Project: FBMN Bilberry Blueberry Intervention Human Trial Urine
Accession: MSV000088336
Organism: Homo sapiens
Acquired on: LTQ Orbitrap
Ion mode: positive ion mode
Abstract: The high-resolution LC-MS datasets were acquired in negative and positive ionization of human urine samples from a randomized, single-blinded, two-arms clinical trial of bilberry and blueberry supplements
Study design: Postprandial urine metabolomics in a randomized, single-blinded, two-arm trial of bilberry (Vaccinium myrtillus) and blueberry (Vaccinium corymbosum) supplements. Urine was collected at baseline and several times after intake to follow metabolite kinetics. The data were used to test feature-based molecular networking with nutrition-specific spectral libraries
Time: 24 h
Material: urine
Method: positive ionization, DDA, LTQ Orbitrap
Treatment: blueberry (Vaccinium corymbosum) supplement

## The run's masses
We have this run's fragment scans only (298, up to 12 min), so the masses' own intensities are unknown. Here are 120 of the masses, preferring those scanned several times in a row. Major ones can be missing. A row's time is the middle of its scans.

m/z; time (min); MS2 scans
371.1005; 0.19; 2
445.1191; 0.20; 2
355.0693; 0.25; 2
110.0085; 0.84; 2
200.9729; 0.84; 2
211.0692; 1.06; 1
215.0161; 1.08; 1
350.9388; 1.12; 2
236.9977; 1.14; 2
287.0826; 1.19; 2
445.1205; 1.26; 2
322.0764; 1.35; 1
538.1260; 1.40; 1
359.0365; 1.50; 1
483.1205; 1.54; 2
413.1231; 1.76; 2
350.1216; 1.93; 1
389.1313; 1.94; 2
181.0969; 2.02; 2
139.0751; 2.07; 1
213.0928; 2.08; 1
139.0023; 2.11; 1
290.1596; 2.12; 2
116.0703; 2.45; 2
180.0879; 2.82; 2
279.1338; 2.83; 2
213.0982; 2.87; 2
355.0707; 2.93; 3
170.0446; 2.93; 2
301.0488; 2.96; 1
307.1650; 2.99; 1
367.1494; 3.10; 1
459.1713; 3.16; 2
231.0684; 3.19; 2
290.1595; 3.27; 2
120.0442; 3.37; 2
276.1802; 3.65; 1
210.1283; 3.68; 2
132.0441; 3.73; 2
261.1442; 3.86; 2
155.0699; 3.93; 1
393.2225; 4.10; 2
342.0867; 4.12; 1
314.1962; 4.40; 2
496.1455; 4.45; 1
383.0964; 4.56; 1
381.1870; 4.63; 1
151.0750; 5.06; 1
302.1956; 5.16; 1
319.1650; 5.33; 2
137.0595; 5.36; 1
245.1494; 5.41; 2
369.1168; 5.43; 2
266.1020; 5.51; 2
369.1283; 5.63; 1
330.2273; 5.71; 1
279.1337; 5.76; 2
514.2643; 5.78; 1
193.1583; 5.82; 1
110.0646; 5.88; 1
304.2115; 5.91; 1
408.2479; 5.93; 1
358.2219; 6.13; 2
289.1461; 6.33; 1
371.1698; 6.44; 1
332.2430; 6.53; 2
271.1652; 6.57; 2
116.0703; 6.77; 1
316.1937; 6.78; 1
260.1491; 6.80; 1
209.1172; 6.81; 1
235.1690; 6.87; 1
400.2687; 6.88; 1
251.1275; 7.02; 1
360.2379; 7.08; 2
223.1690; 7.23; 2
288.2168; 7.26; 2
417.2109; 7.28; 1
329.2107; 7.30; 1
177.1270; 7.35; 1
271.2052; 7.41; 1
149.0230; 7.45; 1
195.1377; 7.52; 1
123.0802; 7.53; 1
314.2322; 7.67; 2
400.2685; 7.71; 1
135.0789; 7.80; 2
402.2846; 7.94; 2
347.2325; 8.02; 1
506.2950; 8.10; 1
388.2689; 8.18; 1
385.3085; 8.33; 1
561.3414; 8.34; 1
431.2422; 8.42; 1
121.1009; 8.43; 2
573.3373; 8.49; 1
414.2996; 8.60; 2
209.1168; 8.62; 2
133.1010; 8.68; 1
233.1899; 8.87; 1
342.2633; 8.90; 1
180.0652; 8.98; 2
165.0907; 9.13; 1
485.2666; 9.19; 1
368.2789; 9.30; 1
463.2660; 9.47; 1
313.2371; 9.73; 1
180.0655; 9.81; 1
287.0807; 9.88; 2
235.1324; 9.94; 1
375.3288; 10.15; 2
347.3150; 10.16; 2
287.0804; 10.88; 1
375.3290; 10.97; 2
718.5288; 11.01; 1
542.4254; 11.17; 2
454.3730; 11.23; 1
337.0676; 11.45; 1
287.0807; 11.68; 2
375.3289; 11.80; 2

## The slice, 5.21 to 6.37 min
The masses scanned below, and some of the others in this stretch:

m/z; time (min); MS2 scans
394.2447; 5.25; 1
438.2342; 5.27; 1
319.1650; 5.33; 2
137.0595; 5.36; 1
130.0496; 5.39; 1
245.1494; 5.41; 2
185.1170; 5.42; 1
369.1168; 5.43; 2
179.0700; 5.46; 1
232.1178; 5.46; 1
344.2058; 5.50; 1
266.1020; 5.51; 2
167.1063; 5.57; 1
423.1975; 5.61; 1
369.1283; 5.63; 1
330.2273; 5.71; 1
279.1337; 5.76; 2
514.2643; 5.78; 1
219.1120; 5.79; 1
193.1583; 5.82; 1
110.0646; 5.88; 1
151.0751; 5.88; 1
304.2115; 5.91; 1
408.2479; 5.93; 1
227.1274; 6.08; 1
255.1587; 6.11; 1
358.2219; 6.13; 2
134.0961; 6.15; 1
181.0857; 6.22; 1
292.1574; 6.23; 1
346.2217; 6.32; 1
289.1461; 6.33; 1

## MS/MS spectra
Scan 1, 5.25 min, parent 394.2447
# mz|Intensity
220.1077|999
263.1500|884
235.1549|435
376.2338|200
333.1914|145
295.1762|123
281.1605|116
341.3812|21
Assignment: Ion formula C19H32N5O4+; adduct and structure open. Likely class: Carboxylic acids and derivatives.
Peaks: 376.2338 = C19H30N5O3+ (H2O lost) | 333.1914 = C17H25N4O3+ (C2H7NO lost) | 295.1762 = C14H23N4O3+ (C5H9NO lost) | 281.1605 = C13H21N4O3+ | 263.1500 = C13H19N4O2+ | 235.1549 = C12H19N4O+ | 220.1077 = C11H14N3O2+

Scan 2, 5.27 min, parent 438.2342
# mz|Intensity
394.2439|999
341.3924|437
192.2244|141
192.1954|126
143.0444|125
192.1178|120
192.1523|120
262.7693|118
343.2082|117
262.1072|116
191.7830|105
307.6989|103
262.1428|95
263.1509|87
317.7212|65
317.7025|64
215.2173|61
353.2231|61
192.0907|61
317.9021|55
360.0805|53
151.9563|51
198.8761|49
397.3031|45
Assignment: Losses from the precursor: CO2 to 394.2439.

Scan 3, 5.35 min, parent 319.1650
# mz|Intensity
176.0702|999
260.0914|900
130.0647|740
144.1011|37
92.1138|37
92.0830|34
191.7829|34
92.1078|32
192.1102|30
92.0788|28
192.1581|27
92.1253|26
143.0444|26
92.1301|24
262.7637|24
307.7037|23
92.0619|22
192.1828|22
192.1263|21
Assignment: C17H23N2O4+; most likely C17H22N2O4 as [M+H]+. No structure assigned.
Chance of each structure for C17H22N2O4 [M+H]+: 0.49 C[N+](C)(C)CC(CC(=O)[O-])OC(=O)Cc1c[nH]c2ccccc12 | 0.51 none of these
Peaks: 260.0914 = C14H14NO4+ (C3H9N lost) | 176.0702 = C10H10NO2+ | 130.0647 = C9H8N+

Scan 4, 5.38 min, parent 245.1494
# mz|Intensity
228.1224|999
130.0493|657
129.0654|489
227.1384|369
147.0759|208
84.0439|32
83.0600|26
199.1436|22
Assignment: C11H21N2O4+; most likely C11H20N2O4 as [M+H]+. No structure assigned.
Chance of each structure for C11H20N2O4 [M+H]+: 0.08 isocaproylglutamine, CC(C)CCC(=O)NC(CCC(N)=O)C(=O)O | 0.07 hexanoylglutamine, CCCCCC(=O)NC(CCC(N)=O)C(=O)O | 0.85 none of these
Peaks: 228.1224 = C11H18NO4+ (NH3 lost) | 227.1384 = C11H19N2O3+ (H2O lost) | 147.0759 = C5H11N2O3+ (C6H10O lost) | 130.0493 = C5H8NO3+ | 129.0654 = C5H9N2O2+

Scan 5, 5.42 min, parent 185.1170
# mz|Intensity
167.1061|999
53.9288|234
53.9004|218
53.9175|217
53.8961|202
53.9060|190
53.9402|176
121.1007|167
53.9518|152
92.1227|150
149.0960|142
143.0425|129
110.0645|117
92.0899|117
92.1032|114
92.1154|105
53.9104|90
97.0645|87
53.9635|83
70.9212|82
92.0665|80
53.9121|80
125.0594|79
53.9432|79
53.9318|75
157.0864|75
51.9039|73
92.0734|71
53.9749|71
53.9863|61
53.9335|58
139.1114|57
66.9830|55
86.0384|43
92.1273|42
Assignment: C10H17O3+; most likely C10H16O3 as [M+H]+. No structure assigned. Much of the strong signal is not assigned to this ion.

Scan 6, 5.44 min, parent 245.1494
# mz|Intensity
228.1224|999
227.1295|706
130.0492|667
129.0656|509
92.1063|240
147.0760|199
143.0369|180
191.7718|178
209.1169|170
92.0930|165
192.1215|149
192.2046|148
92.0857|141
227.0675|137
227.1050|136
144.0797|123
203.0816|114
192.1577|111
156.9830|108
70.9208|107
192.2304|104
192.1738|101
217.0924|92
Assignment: C11H21N2O4+; most likely C11H20N2O4 as [M+H]+. No structure assigned.

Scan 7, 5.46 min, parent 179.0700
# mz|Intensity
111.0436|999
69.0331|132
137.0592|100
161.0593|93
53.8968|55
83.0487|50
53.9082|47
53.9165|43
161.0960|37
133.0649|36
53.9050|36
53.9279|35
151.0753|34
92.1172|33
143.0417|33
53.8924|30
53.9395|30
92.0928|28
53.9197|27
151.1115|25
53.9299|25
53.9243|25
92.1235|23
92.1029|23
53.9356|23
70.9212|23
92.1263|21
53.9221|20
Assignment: C10H11O3+; most likely C10H10O3 as [M+H]+. No structure assigned.
Peaks: 161.0593 = C10H9O2+ (H2O lost) | 137.0592 = C8H9O2+ (C2H2O lost) | 111.0436 = C6H7O2+ (C4H4O lost) | 83.0487 = C5H7O+ (C5H4O2 lost) | 69.0331 = C4H5O+

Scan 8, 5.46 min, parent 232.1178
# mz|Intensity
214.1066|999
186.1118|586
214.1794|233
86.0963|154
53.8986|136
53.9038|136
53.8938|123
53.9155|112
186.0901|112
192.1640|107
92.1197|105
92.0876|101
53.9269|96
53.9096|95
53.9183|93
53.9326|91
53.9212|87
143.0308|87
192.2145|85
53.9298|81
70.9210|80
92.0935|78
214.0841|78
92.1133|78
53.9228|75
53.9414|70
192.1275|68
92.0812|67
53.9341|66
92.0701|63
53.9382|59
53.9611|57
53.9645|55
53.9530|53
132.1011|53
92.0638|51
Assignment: C10H18NO5+; most likely C10H17NO5 as [M+H]+. No structure assigned.
Peaks: 214.1066 = C10H16NO4+ (H2O lost) | 186.1118 = C9H16NO3+ (CH2O2 lost) | 132.1011 = C6H14NO2+ | 92.0701 = C3H10NO2+ | 86.0963 = C5H12N+

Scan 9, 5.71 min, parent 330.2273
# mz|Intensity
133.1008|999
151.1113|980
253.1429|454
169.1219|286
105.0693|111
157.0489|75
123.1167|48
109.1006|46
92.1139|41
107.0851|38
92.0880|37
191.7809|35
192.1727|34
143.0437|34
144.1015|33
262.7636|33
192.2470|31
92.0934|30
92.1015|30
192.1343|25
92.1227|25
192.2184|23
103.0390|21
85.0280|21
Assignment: Ion formula C17H32NO5+; adduct and structure open. Likely class: Fatty Acyls.
Peaks: 253.1429 = C14H21O4+ | 169.1219 = C10H17O2+ | 157.0489 = C7H9O4+ | 151.1113 = C10H15O+ | 133.1008 = C10H13+ | 123.1167 = C9H15+ | 109.1006 = C8H13+ | 105.0693 = C8H9+

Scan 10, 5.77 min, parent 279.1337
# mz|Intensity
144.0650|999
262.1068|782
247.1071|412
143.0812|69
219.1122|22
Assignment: Ion formula C14H19N2O4+; adduct and structure open. Likely class: Carboxylic acids and derivatives.
Peaks: 262.1068 = C14H16NO4+ (NH3 lost) | 247.1071 = C13H15N2O3+ (CH4O lost) | 144.0650 = C6H10NO3+ | 143.0812 = C6H11N2O2+

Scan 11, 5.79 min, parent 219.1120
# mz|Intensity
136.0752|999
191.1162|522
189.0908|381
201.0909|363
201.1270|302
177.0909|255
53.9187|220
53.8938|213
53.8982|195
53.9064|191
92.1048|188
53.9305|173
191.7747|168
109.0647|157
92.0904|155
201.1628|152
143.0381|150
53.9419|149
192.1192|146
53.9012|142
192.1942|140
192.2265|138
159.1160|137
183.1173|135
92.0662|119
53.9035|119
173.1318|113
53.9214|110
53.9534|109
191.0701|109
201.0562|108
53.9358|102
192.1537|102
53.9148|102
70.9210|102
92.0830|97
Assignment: Losses from the precursor: CO to 191.1162.

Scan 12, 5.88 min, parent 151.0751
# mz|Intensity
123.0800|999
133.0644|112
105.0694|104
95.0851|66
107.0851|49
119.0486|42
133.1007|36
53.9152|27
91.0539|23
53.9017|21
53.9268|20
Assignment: Ion formula C9H11O2+; adduct and structure open.
Peaks: 133.0644 = C9H9O+ (H2O lost) | 123.0800 = C8H11O+ (CO lost) | 119.0486 = C8H7O+ (CH4O lost) | 107.0851 = C8H11+ (CO2 lost) | 105.0694 = C8H9+ (CH2O2 lost) | 95.0851 = C7H11+ (C2O2 lost)

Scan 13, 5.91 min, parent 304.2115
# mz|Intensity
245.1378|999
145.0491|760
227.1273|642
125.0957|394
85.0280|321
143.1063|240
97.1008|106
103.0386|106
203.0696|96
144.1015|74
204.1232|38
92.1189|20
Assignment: Ion formula C15H30NO5+; adduct and structure open.
Peaks: 245.1378 = C12H21O5+ (C3H9N lost) | 227.1273 = C12H19O4+ | 145.0491 = C6H9O4+ | 144.1015 = C7H14NO2+ | 143.1063 = C8H15O2+ | 125.0957 = C8H13O+ | 103.0386 = C4H7O3+ | 97.1008 = C7H13+ | 85.0280 = C4H5O2+

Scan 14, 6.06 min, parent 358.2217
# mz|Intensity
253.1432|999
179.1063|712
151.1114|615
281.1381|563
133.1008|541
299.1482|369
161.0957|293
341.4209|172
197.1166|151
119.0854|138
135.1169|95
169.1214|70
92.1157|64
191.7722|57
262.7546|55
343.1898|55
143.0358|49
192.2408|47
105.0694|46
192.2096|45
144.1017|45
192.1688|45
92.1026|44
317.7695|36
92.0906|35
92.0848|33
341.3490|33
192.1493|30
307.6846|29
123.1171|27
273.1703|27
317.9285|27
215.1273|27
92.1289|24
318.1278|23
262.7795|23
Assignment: Ion formula C18H32NO6+; adduct and structure open.
Peaks: 299.1482 = C15H23O6+ (C3H9N lost) | 281.1381 = C15H21O5+ | 253.1432 = C14H21O4+ | 197.1166 = C11H17O3+ | 179.1063 = C11H15O2+ | 169.1214 = C10H17O2+ | 161.0957 = C11H13O+ | 151.1114 = C10H15O+ | 135.1169 = C10H15+ | 133.1008 = C10H13+ | 119.0854 = C9H11+ | 105.0694 = C8H9+

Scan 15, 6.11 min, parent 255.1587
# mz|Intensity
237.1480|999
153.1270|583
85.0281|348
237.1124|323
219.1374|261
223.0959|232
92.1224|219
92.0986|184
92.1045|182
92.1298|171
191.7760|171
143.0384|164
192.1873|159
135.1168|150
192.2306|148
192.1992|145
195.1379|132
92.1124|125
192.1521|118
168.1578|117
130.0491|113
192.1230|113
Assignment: Best ion formula, uncertain: C14H23O4+.

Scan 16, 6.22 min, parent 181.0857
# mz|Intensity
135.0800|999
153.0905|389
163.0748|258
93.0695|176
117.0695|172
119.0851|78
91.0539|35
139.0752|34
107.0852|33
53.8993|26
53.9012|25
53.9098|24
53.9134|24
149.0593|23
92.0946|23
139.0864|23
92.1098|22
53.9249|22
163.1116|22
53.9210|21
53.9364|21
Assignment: C10H13O3+; most likely C10H12O3 as [M+H]+. No structure assigned.
Peaks: 163.0748 = C10H11O2+ (H2O lost) | 153.0905 = C9H13O2+ (CO lost) | 135.0800 = C9H11O+ (CH2O2 lost) | 119.0851 = C9H11+ (CH2O3 lost) | 117.0695 = C9H9+ (CH2O2 + H2O lost) | 93.0695 = C7H9+ (C3H4O3 lost)

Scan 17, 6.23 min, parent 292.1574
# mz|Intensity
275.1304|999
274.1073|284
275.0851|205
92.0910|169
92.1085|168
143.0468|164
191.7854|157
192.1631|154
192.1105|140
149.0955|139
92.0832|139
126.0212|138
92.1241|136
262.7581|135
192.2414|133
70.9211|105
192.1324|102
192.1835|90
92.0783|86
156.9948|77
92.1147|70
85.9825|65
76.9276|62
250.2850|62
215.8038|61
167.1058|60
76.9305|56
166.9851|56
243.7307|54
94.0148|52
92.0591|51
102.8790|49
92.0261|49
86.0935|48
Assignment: Losses from the precursor: NH3 to 275.1304. Formula candidates: C13H26NO4S+, score 0.20.

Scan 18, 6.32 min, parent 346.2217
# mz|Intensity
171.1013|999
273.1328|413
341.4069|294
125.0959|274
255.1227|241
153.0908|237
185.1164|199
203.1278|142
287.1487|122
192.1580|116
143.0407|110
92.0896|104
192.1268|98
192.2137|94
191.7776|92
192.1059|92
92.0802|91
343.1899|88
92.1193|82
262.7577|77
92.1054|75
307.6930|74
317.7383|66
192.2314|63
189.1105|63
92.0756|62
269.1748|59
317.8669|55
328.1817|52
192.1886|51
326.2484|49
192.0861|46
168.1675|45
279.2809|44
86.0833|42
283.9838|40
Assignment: Best ion formula, uncertain: C17H32NO6+.
Peaks: 287.1487 = C14H23O6+ (C3H9N lost) | 273.1328 = C13H21O6+ (C4H11N lost) | 269.1748 = C15H25O4+ (C2H7NO2 lost) | 203.1278 = C10H19O4+ | 192.1580 = C9H22NO3+ | 192.0861 = C7H14NO5+ | 185.1164 = C10H17O3+ | 171.1013 = C9H15O3+ | 153.0908 = C9H13O2+ | 125.0959 = C8H13O+

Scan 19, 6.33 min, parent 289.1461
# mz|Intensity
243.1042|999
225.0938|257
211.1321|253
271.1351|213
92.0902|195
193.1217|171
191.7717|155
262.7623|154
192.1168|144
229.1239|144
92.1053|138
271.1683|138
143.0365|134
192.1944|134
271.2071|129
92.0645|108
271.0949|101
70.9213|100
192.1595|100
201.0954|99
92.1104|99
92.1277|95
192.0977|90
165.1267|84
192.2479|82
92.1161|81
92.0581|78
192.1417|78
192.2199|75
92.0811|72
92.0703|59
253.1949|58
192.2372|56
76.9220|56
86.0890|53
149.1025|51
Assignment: Losses from the precursor: H2O to 271.1351, C2H6O to 243.1042, C2H4O2 to 229.1239. Formula candidates: C14H25O4S+, score 0.56. If right, neutral C14H24O4S, [M+H]+. Assuming C14H25O4S+: peaks explained: 271.1351 C14H23O3S+, 243.1042 C12H19O3S+, 225.0938 C12H17O2S+, 211.1321 C12H19O3+, 193.1217 C12H17O2+, 165.1267 C11H17O+.

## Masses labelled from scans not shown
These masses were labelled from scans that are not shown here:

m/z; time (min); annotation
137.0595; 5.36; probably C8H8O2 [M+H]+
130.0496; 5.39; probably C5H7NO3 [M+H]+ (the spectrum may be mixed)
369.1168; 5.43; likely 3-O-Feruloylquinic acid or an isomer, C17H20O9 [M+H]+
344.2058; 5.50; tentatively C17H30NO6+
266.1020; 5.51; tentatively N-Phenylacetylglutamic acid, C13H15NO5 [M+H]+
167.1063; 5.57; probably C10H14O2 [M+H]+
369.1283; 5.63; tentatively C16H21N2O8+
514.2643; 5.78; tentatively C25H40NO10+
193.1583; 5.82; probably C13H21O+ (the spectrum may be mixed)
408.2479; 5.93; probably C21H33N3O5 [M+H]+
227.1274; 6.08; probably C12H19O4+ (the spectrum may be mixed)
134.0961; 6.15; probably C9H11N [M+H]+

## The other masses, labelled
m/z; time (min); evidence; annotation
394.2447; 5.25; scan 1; C19H32N5O4+
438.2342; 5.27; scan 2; unassigned
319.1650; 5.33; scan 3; probably C17H22N2O4 [M+H]+
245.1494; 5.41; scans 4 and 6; probably C11H20N2O4 [M+H]+
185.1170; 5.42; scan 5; probably C10H16O3 [M+H]+ (the spectrum may be mixed)
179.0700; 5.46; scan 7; probably C10H10O3 [M+H]+
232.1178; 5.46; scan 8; probably C10H17NO5 [M+H]+
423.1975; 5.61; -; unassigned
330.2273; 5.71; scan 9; C17H32NO5+
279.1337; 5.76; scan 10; C14H19N2O4+
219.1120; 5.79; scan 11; unassigned
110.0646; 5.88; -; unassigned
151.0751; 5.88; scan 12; C9H11O2+
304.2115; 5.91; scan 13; C15H30NO5+
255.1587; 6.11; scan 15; tentatively C14H23O4+
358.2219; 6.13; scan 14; C18H32NO6+
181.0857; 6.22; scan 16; probably C10H12O3 [M+H]+
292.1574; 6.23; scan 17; unassigned
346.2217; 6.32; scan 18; tentatively C17H32NO6+
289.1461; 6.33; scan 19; unassigned